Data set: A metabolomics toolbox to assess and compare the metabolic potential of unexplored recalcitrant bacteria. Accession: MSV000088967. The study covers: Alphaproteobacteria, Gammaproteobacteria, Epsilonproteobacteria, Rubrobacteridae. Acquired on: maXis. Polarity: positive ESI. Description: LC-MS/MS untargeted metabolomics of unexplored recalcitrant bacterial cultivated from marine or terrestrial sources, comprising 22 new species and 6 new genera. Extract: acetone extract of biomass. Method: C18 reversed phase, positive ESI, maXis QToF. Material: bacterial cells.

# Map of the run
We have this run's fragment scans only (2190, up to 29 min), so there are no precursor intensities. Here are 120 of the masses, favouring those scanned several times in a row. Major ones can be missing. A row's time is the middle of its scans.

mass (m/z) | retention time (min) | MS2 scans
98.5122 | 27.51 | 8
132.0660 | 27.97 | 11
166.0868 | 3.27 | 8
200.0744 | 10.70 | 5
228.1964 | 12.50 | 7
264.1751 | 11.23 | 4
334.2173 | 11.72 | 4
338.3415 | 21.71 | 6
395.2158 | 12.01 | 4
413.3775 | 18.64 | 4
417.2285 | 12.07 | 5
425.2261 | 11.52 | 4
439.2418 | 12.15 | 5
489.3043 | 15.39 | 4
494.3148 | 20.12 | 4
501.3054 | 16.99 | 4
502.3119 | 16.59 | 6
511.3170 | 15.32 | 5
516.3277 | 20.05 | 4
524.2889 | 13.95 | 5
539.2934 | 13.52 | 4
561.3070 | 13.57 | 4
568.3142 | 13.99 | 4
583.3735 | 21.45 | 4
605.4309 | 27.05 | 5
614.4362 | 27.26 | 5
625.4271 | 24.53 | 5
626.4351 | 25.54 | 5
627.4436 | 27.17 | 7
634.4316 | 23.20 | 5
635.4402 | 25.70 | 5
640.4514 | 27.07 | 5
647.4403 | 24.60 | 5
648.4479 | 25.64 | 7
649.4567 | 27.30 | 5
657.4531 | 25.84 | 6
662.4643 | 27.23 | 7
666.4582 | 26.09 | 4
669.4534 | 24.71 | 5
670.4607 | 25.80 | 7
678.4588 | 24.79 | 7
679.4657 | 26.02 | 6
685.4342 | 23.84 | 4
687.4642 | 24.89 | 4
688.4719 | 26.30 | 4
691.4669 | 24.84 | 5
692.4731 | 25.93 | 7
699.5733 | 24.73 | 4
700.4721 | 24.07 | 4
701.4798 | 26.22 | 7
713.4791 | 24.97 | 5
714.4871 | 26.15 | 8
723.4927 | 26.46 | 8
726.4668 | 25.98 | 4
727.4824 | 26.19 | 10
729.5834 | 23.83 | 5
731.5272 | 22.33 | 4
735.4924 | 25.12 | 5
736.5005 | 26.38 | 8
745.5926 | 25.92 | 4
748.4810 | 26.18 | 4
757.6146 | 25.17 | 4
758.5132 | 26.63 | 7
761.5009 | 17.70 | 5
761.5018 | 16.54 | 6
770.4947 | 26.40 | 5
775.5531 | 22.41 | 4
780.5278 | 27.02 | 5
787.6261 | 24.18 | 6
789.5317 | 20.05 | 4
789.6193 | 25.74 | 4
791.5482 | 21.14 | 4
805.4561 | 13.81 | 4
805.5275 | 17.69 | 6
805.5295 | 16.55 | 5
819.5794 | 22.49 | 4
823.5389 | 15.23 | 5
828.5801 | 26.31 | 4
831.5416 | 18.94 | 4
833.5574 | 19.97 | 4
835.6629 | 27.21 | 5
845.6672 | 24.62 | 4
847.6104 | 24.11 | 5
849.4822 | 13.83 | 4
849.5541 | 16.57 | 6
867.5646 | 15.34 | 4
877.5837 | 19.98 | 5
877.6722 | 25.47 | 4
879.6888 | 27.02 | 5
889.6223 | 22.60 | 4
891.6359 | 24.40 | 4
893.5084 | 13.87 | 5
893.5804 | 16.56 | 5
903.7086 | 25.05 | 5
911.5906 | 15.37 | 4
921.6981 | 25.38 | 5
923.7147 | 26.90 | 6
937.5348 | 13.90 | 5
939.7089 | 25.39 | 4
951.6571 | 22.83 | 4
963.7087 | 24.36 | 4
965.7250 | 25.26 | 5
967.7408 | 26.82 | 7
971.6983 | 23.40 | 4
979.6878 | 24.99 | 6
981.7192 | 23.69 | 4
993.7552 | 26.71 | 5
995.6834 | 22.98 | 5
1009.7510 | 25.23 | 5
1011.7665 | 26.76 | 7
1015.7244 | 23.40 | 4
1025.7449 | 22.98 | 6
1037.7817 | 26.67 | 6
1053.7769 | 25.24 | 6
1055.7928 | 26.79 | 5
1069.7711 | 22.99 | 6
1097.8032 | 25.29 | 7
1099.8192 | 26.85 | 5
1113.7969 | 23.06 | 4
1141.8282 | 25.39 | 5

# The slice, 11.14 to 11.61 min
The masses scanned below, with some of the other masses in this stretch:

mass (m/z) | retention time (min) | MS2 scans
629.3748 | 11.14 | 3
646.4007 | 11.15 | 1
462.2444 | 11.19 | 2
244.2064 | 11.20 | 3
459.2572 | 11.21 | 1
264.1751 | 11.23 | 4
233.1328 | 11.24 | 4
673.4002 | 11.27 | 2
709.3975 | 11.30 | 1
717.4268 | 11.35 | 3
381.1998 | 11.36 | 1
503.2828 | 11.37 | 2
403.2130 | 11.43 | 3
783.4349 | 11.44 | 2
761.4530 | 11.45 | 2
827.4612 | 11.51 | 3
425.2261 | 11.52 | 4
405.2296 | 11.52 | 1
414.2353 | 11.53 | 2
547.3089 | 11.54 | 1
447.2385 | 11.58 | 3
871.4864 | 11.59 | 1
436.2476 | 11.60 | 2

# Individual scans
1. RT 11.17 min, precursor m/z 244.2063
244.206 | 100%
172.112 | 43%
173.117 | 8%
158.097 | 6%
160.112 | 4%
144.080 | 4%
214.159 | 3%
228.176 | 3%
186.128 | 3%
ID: The ion is C17H26N+.
Peaks:
  244.206 C17H26N+ (precursor)
  228.176 C16H22N+ loss of CH4
  214.159 C15H20N+ loss of C2H6
  186.128 C13H16N+ loss of C4H10
  172.112 C12H14N+ loss of C5H12
  160.112 C11H14N+ loss of C6H12
  158.097 C11H12N+ loss of C6H14
  144.080 C10H10N+ loss of C7H16

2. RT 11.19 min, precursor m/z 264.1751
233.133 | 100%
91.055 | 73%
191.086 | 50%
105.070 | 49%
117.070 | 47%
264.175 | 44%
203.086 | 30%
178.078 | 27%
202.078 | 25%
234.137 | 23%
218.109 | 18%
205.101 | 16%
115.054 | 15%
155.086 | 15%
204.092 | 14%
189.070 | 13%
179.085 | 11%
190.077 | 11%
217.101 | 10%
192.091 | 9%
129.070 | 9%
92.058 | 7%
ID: The ion is C19H22N+. Likely class: Dibenzocycloheptenes.
Peaks:
  264.175 C19H22N+ (precursor)
  233.133 C18H17+ loss of CH5N
  218.109 C17H14+•
  205.101 C16H13+ loss of C3H9N
  191.086 C15H11+ loss of C4H11N
  190.077 C15H10+•
  179.085 C14H11+ loss of C5H11N
  178.078 C14H10+•
  155.086 C12H11+ loss of C7H11N
  129.070 C10H9+ loss of C9H13N
  117.070 C9H9+ loss of C10H13N
  115.054 C9H7+ loss of C10H15N
  105.070 C8H9+ loss of C11H13N
  91.055 C7H7+ loss of C12H15N

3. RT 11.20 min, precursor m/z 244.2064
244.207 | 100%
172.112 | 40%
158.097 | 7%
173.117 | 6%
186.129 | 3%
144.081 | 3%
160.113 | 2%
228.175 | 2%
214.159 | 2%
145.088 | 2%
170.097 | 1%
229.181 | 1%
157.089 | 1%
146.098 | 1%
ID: The ion is C17H26N+.
Peaks:
  244.207 C17H26N+ (precursor)
  228.175 C16H22N+ loss of CH4
  214.159 C15H20N+ loss of C2H6
  186.129 C13H16N+ loss of C4H10
  172.112 C12H14N+ loss of C5H12
  160.113 C11H14N+ loss of C6H12
  158.097 C11H12N+ loss of C6H14
  144.081 C10H10N+ loss of C7H16

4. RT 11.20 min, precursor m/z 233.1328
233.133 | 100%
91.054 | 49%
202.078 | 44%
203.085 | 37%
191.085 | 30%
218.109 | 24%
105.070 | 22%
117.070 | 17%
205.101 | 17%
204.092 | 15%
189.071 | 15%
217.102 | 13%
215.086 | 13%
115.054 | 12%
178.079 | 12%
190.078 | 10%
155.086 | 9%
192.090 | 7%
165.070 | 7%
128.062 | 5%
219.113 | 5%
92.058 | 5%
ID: The ion is C18H17+.
Peaks:
  233.133 C18H17+ (precursor)
  218.109 C17H14+•
  217.102 C17H13+ loss of CH4
  205.101 C16H13+ loss of C2H4
  203.085 C16H11+ loss of C2H6
  191.085 C15H11+ loss of C3H6
  190.078 C15H10+•
  189.071 C15H9+ loss of C3H8
  178.079 C14H10+•
  165.070 C13H9+ loss of C5H8
  155.086 C12H11+ loss of C6H6
  128.062 C10H8+•
  117.070 C9H9+ loss of C9H8
  115.054 C9H7+ loss of C9H10
  105.070 C8H9+ loss of C10H8
  91.054 C7H7+ loss of C11H10

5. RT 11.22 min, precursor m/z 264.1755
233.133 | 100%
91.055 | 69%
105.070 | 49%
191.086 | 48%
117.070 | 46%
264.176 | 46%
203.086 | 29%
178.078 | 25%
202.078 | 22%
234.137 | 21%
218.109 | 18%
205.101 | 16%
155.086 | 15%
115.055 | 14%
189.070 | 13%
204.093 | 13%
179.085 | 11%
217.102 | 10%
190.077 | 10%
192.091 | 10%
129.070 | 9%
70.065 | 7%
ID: The ion is C19H22N+. Likely class: Dibenzocycloheptenes.
Peaks:
  264.176 C19H22N+ (precursor)
  233.133 C18H17+ loss of CH5N
  218.109 C17H14+•
  205.101 C16H13+ loss of C3H9N
  204.093 C16H12+•
  191.086 C15H11+ loss of C4H11N
  190.077 C15H10+•
  179.085 C14H11+ loss of C5H11N
  178.078 C14H10+•
  155.086 C12H11+ loss of C7H11N
  129.070 C10H9+ loss of C9H13N
  117.070 C9H9+ loss of C10H13N
  115.055 C9H7+ loss of C10H15N
  105.070 C8H9+ loss of C11H13N
  91.055 C7H7+ loss of C12H15N
  70.065 C4H8N+ loss of C15H14

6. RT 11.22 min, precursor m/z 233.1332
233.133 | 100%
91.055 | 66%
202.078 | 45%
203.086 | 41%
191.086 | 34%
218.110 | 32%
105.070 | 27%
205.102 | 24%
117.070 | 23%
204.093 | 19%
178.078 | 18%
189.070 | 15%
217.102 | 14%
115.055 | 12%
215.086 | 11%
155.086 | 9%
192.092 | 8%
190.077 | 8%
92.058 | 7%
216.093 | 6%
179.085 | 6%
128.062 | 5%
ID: The ion is C18H17+.
Peaks:
  233.133 C18H17+ (precursor)
  218.110 C17H14+•
  217.102 C17H13+ loss of CH4
  205.102 C16H13+ loss of C2H4
  204.093 C16H12+•
  203.086 C16H11+ loss of C2H6
  191.086 C15H11+ loss of C3H6
  190.077 C15H10+•
  189.070 C15H9+ loss of C3H8
  178.078 C14H10+•
  155.086 C12H11+ loss of C6H6
  117.070 C9H9+ loss of C9H8
  115.055 C9H7+ loss of C9H10
  105.070 C8H9+ loss of C10H8
  91.055 C7H7+ loss of C11H10

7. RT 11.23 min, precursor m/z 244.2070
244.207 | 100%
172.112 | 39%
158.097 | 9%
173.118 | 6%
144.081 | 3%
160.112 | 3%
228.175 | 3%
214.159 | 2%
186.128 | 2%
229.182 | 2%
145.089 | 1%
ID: The ion is C17H26N+.
Peaks:
  244.207 C17H26N+ (precursor)
  228.175 C16H22N+ loss of CH4
  214.159 C15H20N+ loss of C2H6
  186.128 C13H16N+ loss of C4H10
  172.112 C12H14N+ loss of C5H12
  160.112 C11H14N+ loss of C6H12
  158.097 C11H12N+ loss of C6H14
  144.081 C10H10N+ loss of C7H16

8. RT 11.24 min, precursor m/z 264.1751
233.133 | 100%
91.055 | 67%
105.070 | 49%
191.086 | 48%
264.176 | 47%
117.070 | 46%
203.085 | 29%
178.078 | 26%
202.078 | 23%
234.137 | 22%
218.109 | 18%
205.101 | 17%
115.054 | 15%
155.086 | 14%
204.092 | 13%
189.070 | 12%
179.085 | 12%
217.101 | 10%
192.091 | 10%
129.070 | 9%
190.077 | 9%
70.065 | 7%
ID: The ion is C19H22N+. Likely class: Dibenzocycloheptenes.
Peaks:
  264.176 C19H22N+ (precursor)
  233.133 C18H17+ loss of CH5N
  218.109 C17H14+•
  205.101 C16H13+ loss of C3H9N
  204.092 C16H12+•
  191.086 C15H11+ loss of C4H11N
  179.085 C14H11+ loss of C5H11N
  178.078 C14H10+•
  155.086 C12H11+ loss of C7H11N
  129.070 C10H9+ loss of C9H13N
  117.070 C9H9+ loss of C10H13N
  115.054 C9H7+ loss of C10H15N
  105.070 C8H9+ loss of C11H13N
  91.055 C7H7+ loss of C12H15N
  70.065 C4H8N+ loss of C15H14

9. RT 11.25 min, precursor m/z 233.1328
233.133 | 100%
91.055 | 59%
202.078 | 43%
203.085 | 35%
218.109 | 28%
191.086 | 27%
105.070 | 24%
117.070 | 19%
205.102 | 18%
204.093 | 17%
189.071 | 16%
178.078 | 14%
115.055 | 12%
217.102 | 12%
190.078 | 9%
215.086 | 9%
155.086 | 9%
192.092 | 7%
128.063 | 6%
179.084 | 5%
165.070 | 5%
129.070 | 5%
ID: The ion is C18H17+.
Peaks:
  233.133 C18H17+ (precursor)
  218.109 C17H14+•
  217.102 C17H13+ loss of CH4
  205.102 C16H13+ loss of C2H4
  204.093 C16H12+•
  203.085 C16H11+ loss of C2H6
  191.086 C15H11+ loss of C3H6
  190.078 C15H10+•
  189.071 C15H9+ loss of C3H8
  178.078 C14H10+•
  165.070 C13H9+ loss of C5H8
  155.086 C12H11+ loss of C6H6
  129.070 C10H9+ loss of C8H8
  128.063 C10H8+•
  117.070 C9H9+ loss of C9H8
  115.055 C9H7+ loss of C9H10
  105.070 C8H9+ loss of C10H8
  91.055 C7H7+ loss of C11H10

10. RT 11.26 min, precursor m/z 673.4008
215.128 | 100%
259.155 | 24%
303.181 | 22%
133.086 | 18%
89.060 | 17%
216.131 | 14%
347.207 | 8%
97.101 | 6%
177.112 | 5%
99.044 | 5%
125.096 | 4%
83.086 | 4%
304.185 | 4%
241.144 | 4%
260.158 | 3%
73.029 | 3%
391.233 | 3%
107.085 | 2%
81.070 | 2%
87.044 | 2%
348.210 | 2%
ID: The ion is C31H61O15+.
Peaks:
  347.207 C17H31O7+
  303.181 C15H27O6+
  259.155 C13H23O5+
  241.144 C13H21O4+
  215.128 C11H19O4+
  177.112 C8H17O4+
  133.086 C6H13O3+
  125.096 C8H13O+
  99.044 C5H7O2+
  97.101 C7H13+
  89.060 C4H9O2+
  83.086 C6H11+

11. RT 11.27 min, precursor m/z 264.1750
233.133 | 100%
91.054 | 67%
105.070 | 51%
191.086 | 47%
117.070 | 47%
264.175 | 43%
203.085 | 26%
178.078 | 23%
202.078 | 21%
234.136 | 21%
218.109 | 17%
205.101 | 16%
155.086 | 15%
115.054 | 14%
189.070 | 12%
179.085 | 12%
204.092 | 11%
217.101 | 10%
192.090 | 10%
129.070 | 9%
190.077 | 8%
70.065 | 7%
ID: The ion is C19H22N+. Likely class: Dibenzocycloheptenes.
Peaks:
  264.175 C19H22N+ (precursor)
  233.133 C18H17+ loss of CH5N
  218.109 C17H14+•
  205.101 C16H13+ loss of C3H9N
  191.086 C15H11+ loss of C4H11N
  179.085 C14H11+ loss of C5H11N
  178.078 C14H10+•
  155.086 C12H11+ loss of C7H11N
  129.070 C10H9+ loss of C9H13N
  117.070 C9H9+ loss of C10H13N
  115.054 C9H7+ loss of C10H15N
  105.070 C8H9+ loss of C11H13N
  91.054 C7H7+ loss of C12H15N
  70.065 C4H8N+ loss of C15H14

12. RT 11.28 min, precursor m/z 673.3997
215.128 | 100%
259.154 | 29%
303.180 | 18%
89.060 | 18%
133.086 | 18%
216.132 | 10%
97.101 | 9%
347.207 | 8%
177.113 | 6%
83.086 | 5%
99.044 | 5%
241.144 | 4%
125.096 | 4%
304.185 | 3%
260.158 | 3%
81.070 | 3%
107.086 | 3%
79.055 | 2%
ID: The ion is C31H61O15+.
Peaks:
  347.207 C17H31O7+
  303.180 C15H27O6+
  259.154 C13H23O5+
  241.144 C13H21O4+
  215.128 C11H19O4+
  177.113 C8H17O4+
  133.086 C6H13O3+
  99.044 C5H7O2+
  97.101 C7H13+
  89.060 C4H9O2+
  83.086 C6H11+

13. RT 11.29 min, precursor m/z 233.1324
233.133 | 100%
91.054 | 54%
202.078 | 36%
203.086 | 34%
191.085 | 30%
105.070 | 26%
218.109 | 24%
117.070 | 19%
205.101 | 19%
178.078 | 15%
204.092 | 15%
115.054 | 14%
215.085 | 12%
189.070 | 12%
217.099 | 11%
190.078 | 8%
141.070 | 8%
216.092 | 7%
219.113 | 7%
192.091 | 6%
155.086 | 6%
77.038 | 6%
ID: The ion is C18H17+.
Peaks:
  233.133 C18H17+ (precursor)
  218.109 C17H14+•
  205.101 C16H13+ loss of C2H4
  203.086 C16H11+ loss of C2H6
  191.085 C15H11+ loss of C3H6
  190.078 C15H10+•
  189.070 C15H9+ loss of C3H8
  178.078 C14H10+•
  155.086 C12H11+ loss of C6H6
  141.070 C11H9+ loss of C7H8
  117.070 C9H9+ loss of C9H8
  115.054 C9H7+ loss of C9H10
  105.070 C8H9+ loss of C10H8
  91.054 C7H7+ loss of C11H10
  77.038 C6H5+ loss of C12H12

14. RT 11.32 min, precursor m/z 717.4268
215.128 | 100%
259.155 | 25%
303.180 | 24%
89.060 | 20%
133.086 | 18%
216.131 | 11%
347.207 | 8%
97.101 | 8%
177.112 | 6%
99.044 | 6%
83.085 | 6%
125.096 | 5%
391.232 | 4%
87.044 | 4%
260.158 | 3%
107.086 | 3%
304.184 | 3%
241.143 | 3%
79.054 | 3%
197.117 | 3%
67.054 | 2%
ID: Ion C33H65O16+, likely [M+H]+ of C33H64O16; structure open.
Possible structures for C33H64O16 [M+H]+ (probability):
  O=C(O)CCCCCCCC(=O)OCCOCCOCCOCCOCCOCCOCCOCCOCCOCCOCCOCCO (in silico), p=9%
  O=C(CCCCCCCC(=O)OCCOCCOCCOCCOCCOCCO)OCCOCCOCCOCCOCCOCCO (in silico), p=3%
  something else, p=88%
Peaks:
  347.207 C17H31O7+
  303.180 C15H27O6+
  259.155 C13H23O5+
  215.128 C11H19O4+
  177.112 C8H17O4+
  133.086 C6H13O3+
  125.096 C8H13O+
  99.044 C5H7O2+
  97.101 C7H13+
  89.060 C4H9O2+
  83.085 C6H11+

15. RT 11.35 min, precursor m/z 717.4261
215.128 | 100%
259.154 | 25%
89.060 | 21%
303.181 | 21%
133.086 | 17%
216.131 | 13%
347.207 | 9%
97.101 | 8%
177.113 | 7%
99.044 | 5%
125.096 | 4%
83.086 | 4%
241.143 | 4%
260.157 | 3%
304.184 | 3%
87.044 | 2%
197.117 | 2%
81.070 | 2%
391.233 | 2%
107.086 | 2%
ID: The ion is C33H65O16+.
Peaks:
  347.207 C17H31O7+
  303.181 C15H27O6+
  259.154 C13H23O5+
  215.128 C11H19O4+
  177.113 C8H17O4+
  133.086 C6H13O3+
  99.044 C5H7O2+
  97.101 C7H13+
  89.060 C4H9O2+

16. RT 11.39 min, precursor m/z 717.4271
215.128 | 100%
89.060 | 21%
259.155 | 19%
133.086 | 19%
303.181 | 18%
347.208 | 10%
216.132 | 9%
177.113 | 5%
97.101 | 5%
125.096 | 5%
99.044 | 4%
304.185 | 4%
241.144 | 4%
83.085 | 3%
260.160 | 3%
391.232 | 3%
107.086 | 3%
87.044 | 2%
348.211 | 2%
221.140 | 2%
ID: The ion is C33H65O16+.
Peaks:
  347.208 C17H31O7+
  303.181 C15H27O6+
  259.155 C13H23O5+
  215.128 C11H19O4+
  177.113 C8H17O4+
  133.086 C6H13O3+
  125.096 C8H13O+
  99.044 C5H7O2+
  97.101 C7H13+
  89.060 C4H9O2+

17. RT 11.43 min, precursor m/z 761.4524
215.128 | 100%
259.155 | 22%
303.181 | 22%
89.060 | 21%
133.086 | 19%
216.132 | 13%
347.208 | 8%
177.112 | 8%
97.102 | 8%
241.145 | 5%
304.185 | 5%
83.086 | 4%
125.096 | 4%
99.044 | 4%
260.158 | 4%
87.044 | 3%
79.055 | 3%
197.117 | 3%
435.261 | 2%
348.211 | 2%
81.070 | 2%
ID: The ion is C35H69O17+.
Peaks:
  347.208 C17H31O7+
  303.181 C15H27O6+
  259.155 C13H23O5+
  241.145 C13H21O4+
  215.128 C11H19O4+
  177.112 C8H17O4+
  133.086 C6H13O3+
  125.096 C8H13O+
  97.102 C7H13+
  89.060 C4H9O2+
  83.086 C6H11+

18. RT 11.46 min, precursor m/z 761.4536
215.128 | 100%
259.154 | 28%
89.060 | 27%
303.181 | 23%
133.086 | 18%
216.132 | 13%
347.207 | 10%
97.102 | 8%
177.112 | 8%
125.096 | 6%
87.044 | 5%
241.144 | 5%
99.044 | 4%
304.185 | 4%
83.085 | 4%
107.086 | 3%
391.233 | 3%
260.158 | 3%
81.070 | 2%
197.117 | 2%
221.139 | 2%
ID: The ion is C35H69O17+.
Peaks:
  347.207 C17H31O7+
  303.181 C15H27O6+
  259.154 C13H23O5+
  241.144 C13H21O4+
  215.128 C11H19O4+
  177.112 C8H17O4+
  133.086 C6H13O3+
  125.096 C8H13O+
  99.044 C5H7O2+
  97.102 C7H13+
  89.060 C4H9O2+
  87.044 C4H7O2+

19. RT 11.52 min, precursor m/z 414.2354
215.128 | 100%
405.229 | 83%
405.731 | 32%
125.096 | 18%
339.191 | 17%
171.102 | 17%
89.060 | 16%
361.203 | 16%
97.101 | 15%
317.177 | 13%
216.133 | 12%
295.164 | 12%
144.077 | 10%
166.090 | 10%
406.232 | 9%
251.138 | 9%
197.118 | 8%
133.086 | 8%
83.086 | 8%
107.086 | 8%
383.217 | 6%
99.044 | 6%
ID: Fragments with one fitting formula: 171.102 C9H15O3+, 125.096 C8H13O+, 107.086 C8H11+, 97.101 C7H13+, 89.060 C4H9O2+, 83.086 C6H11+. No formula scored well. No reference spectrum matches.

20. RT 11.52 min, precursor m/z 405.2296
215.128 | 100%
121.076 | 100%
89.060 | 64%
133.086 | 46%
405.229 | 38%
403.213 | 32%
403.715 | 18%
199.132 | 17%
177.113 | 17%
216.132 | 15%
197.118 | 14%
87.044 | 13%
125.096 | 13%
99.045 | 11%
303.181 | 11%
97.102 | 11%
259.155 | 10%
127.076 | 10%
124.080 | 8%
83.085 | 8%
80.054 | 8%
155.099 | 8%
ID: Fragments with one fitting formula: 127.076 C7H11O2+, 121.076 C7H9N2+, 99.045 C5H7O2+, 97.102 C7H13+, 89.060 C4H9O2+, 87.044 C4H7O2+, 83.085 C6H11+. No formula scored well. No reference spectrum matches.

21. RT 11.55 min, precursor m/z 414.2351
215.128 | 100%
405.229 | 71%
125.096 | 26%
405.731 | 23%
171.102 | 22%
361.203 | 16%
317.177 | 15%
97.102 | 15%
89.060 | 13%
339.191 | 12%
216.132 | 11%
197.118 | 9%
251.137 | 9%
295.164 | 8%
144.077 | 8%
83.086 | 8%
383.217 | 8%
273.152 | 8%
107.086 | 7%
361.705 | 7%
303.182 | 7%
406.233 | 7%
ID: Fragments with one fitting formula: 144.077 C5H10N3O2+, 107.086 C8H11+, 97.102 C7H13+, 89.060 C4H9O2+, 83.086 C6H11+. No formula scored well. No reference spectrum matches.

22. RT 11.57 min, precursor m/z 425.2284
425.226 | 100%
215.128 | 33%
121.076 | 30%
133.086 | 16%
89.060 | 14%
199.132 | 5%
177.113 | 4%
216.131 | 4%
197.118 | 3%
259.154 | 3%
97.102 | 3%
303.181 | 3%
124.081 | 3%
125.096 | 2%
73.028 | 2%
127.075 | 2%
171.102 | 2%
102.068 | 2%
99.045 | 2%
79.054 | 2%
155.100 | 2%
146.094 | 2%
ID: Fragments with one fitting formula: 171.102 C9H15O3+, 125.096 C8H13O+, 121.076 C7H9N2+, 99.045 C5H7O2+, 97.102 C7H13+, 89.060 C4H9O2+, 79.054 C6H7+, 73.028 C3H5O2+. Candidate ion formulas, none certain: C21H33N2O7+ 0.31. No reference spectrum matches.

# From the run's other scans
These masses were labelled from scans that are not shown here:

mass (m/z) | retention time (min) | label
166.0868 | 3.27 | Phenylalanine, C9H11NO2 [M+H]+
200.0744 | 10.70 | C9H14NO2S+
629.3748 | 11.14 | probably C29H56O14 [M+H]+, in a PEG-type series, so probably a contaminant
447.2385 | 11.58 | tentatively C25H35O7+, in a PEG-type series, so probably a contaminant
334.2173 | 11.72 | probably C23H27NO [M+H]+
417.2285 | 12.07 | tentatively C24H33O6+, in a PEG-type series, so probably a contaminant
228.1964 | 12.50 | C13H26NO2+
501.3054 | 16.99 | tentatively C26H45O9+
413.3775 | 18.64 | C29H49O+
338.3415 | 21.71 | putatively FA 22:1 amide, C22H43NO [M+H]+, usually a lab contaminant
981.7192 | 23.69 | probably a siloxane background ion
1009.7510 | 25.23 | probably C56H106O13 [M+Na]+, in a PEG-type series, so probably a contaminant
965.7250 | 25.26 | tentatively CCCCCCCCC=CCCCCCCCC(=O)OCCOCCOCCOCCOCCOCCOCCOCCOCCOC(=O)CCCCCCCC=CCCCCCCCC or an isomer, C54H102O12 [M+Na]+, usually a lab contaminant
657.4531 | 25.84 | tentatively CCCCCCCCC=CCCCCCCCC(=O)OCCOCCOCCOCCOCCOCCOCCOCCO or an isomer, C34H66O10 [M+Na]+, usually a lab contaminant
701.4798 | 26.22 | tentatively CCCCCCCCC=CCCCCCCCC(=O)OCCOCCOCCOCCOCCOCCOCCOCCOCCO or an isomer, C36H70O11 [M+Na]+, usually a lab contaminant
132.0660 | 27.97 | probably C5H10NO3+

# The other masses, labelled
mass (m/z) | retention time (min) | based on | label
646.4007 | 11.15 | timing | probably [M+NH4]+ of the molecule that gives 629.3748 (C29H56O14), in a PEG-type series, so probably a contaminant
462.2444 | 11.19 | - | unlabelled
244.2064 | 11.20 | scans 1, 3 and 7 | C17H26N+
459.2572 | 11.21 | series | likely a PEG-type polymer or detergent, one of a series 44.026 Da apart in neutral mass
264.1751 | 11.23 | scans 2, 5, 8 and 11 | C19H22N+
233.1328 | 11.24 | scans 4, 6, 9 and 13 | C18H17+
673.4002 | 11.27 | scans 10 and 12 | C31H61O15+, in a PEG-type series, so probably a contaminant
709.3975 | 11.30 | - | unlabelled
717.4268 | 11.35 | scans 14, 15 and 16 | probably C33H64O16 [M+H]+, in a PEG-type series, so probably a contaminant
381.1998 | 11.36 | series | likely a PEG-type polymer or detergent, one of a series 44.026 Da apart in neutral mass
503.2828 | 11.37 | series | likely a PEG-type polymer or detergent, one of a series 44.026 Da apart in neutral mass
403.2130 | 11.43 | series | likely a PEG-type polymer or detergent, one of a series 44.026 Da apart in neutral mass
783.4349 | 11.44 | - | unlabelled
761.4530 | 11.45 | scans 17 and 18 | C35H69O17+, in a PEG-type series, so probably a contaminant
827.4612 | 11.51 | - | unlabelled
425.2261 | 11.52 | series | likely a PEG-type polymer or detergent, one of a series 44.026 Da apart in neutral mass
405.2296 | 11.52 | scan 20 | unlabelled
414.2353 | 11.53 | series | likely a PEG-type polymer or detergent, one of a series 44.026 Da apart in neutral mass
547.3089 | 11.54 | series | likely a PEG-type polymer or detergent, one of a series 44.026 Da apart in neutral mass
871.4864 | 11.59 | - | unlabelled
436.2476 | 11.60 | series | likely a PEG-type polymer or detergent, one of a series 44.026 Da apart in neutral mass
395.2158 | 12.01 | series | likely a PEG-type polymer or detergent, one of a series 44.026 Da apart in neutral mass
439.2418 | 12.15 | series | likely a PEG-type polymer or detergent, one of a series 44.026 Da apart in neutral mass
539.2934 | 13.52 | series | likely a PEG-type polymer or detergent, one of a series 44.026 Da apart in neutral mass
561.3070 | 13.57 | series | likely a PEG-type polymer or detergent, one of a series 44.026 Da apart in neutral mass
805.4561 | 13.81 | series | likely a PEG-type polymer or detergent, one of a series 44.026 Da apart in neutral mass
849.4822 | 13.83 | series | likely a PEG-type polymer or detergent, one of a series 44.026 Da apart in neutral mass
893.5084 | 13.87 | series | likely a PEG-type polymer or detergent, one of a series 44.026 Da apart in neutral mass
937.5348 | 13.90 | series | likely a PEG-type polymer or detergent, one of a series 44.026 Da apart in neutral mass
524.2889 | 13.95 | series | likely a PEG-type polymer or detergent, one of a series 44.026 Da apart in neutral mass
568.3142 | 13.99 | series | likely a PEG-type polymer or detergent, one of a series 44.026 Da apart in neutral mass
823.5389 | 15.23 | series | likely a PEG-type polymer or detergent, one of a series 44.026 Da apart in neutral mass
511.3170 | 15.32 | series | likely a PEG-type polymer or detergent, one of a series 44.026 Da apart in neutral mass
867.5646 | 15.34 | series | likely a PEG-type polymer or detergent, one of a series 44.026 Da apart in neutral mass
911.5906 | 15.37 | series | likely a PEG-type polymer or detergent, one of a series 44.026 Da apart in neutral mass
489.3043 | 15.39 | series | likely a PEG-type polymer or detergent, one of a series 44.026 Da apart in neutral mass
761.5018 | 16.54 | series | likely a PEG-type polymer or detergent, one of a series 44.026 Da apart in neutral mass
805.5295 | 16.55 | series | likely a PEG-type polymer or detergent, one of a series 44.026 Da apart in neutral mass
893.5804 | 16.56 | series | likely a PEG-type polymer or detergent, one of a series 44.026 Da apart in neutral mass
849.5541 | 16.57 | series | likely a PEG-type polymer or detergent, one of a series 44.026 Da apart in neutral mass
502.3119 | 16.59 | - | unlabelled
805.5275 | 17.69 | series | likely a PEG-type polymer or detergent, one of a series 44.026 Da apart in neutral mass
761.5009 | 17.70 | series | likely a PEG-type polymer or detergent, one of a series 44.026 Da apart in neutral mass
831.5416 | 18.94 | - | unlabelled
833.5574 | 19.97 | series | likely a PEG-type polymer or detergent, one of a series 44.026 Da apart in neutral mass
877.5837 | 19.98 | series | likely a PEG-type polymer or detergent, one of a series 44.026 Da apart in neutral mass
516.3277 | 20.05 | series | likely a PEG-type polymer or detergent, one of a series 44.026 Da apart in neutral mass
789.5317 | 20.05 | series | likely a PEG-type polymer or detergent, one of a series 44.026 Da apart in neutral mass
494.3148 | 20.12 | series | likely a PEG-type polymer or detergent, one of a series 44.026 Da apart in neutral mass
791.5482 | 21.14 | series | likely a PEG-type polymer or detergent, one of a series 44.026 Da apart in neutral mass
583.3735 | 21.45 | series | likely a PEG-type polymer or detergent, one of a series 44.026 Da apart in neutral mass
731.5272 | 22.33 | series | likely a PEG-type polymer or detergent, one of a series 44.026 Da apart in neutral mass
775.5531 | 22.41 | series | likely a PEG-type polymer or detergent, one of a series 44.026 Da apart in neutral mass
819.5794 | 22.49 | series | likely a PEG-type polymer or detergent, one of a series 44.026 Da apart in neutral mass
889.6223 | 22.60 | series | likely a PEG-type polymer or detergent, one of a series 44.026 Da apart in neutral mass
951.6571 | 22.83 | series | likely a PEG-type polymer or detergent, one of a series 44.026 Da apart in neutral mass
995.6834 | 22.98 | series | likely a PEG-type polymer or detergent, one of a series 44.026 Da apart in neutral mass
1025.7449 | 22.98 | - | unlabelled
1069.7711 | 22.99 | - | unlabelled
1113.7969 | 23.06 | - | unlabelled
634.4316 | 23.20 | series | likely a PEG-type polymer or detergent, one of a series 44.026 Da apart in neutral mass
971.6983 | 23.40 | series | likely a PEG-type polymer or detergent, one of a series 44.026 Da apart in neutral mass
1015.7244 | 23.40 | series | likely a PEG-type polymer or detergent, one of a series 44.026 Da apart in neutral mass
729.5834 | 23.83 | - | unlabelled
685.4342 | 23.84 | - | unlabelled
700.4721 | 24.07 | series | likely a PEG-type polymer or detergent, one of a series 44.026 Da apart in neutral mass
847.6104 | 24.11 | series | likely a PEG-type polymer or detergent, one of a series 44.026 Da apart in neutral mass
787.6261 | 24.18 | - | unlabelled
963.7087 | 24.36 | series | likely a PEG-type polymer or detergent, one of a series 44.026 Da apart in neutral mass
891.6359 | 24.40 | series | likely a PEG-type polymer or detergent, one of a series 44.026 Da apart in neutral mass
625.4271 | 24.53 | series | likely a PEG-type polymer or detergent, one of a series 44.026 Da apart in neutral mass
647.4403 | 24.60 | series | likely a PEG-type polymer or detergent, one of a series 44.026 Da apart in neutral mass
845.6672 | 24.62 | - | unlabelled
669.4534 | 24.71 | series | likely a PEG-type polymer or detergent, one of a series 44.026 Da apart in neutral mass
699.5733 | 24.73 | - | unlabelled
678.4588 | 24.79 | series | likely a PEG-type polymer or detergent, one of a series 44.026 Da apart in neutral mass
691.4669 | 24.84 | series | likely a PEG-type polymer or detergent, one of a series 44.026 Da apart in neutral mass
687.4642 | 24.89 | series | likely a PEG-type polymer or detergent, one of a series 44.026 Da apart in neutral mass
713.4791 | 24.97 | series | likely a PEG-type polymer or detergent, one of a series 44.026 Da apart in neutral mass
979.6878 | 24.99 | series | likely a PEG-type polymer or detergent, one of a series 44.026 Da apart in neutral mass
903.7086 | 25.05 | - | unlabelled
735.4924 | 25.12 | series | likely a PEG-type polymer or detergent, one of a series 44.026 Da apart in neutral mass
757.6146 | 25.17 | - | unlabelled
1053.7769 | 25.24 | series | likely a PEG-type polymer or detergent, one of a series 44.026 Da apart in neutral mass
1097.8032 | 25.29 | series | likely a PEG-type polymer or detergent, one of a series 44.026 Da apart in neutral mass
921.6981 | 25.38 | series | likely a PEG-type polymer or detergent, one of a series 44.026 Da apart in neutral mass
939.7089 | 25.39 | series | likely a PEG-type polymer or detergent, one of a series 44.026 Da apart in neutral mass
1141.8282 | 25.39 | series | likely a PEG-type polymer or detergent, one of a series 44.026 Da apart in neutral mass
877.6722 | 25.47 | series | likely a PEG-type polymer or detergent, one of a series 44.026 Da apart in neutral mass
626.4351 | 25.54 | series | likely a PEG-type polymer or detergent, one of a series 44.026 Da apart in neutral mass
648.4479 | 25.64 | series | likely a PEG-type polymer or detergent, one of a series 44.026 Da apart in neutral mass
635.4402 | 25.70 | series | likely a PEG-type polymer or detergent, one of a series 44.026 Da apart in neutral mass
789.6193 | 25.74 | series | likely a PEG-type polymer or detergent, one of a series 44.026 Da apart in neutral mass
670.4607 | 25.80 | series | likely a PEG-type polymer or detergent, one of a series 44.026 Da apart in neutral mass
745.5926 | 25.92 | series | likely a PEG-type polymer or detergent, one of a series 44.026 Da apart in neutral mass
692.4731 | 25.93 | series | likely a PEG-type polymer or detergent, one of a series 44.026 Da apart in neutral mass
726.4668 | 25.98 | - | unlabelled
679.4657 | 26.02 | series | likely a PEG-type polymer or detergent, one of a series 44.026 Da apart in neutral mass
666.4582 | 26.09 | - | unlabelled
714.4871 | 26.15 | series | likely a PEG-type polymer or detergent, one of a series 44.026 Da apart in neutral mass
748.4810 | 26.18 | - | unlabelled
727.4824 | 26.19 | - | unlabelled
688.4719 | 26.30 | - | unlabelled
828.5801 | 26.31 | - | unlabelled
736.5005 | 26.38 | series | likely a PEG-type polymer or detergent, one of a series 44.026 Da apart in neutral mass
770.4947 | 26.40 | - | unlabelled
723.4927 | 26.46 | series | likely a PEG-type polymer or detergent, one of a series 44.026 Da apart in neutral mass
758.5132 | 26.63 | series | likely a PEG-type polymer or detergent, one of a series 44.026 Da apart in neutral mass
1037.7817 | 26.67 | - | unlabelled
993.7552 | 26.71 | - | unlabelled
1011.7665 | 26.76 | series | likely a PEG-type polymer or detergent, one of a series 44.026 Da apart in neutral mass
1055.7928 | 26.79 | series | likely a PEG-type polymer or detergent, one of a series 44.026 Da apart in neutral mass
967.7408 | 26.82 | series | likely a PEG-type polymer or detergent, one of a series 44.026 Da apart in neutral mass
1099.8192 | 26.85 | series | likely a PEG-type polymer or detergent, one of a series 44.026 Da apart in neutral mass
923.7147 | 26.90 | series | likely a PEG-type polymer or detergent, one of a series 44.026 Da apart in neutral mass
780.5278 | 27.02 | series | likely a PEG-type polymer or detergent, one of a series 44.026 Da apart in neutral mass
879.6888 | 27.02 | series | likely a PEG-type polymer or detergent, one of a series 44.026 Da apart in neutral mass
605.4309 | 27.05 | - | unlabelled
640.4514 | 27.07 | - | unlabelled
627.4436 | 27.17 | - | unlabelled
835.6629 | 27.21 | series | likely a PEG-type polymer or detergent, one of a series 44.026 Da apart in neutral mass
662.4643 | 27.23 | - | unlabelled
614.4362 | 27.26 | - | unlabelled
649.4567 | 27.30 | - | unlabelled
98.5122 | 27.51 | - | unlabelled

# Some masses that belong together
- At 11.14 min, 2 masses probably come from one molecule, C29H56O14, in a PEG-type series, so probably a contaminant: 629.3748 [M+H]+ and 646.4007 [M+NH4]+.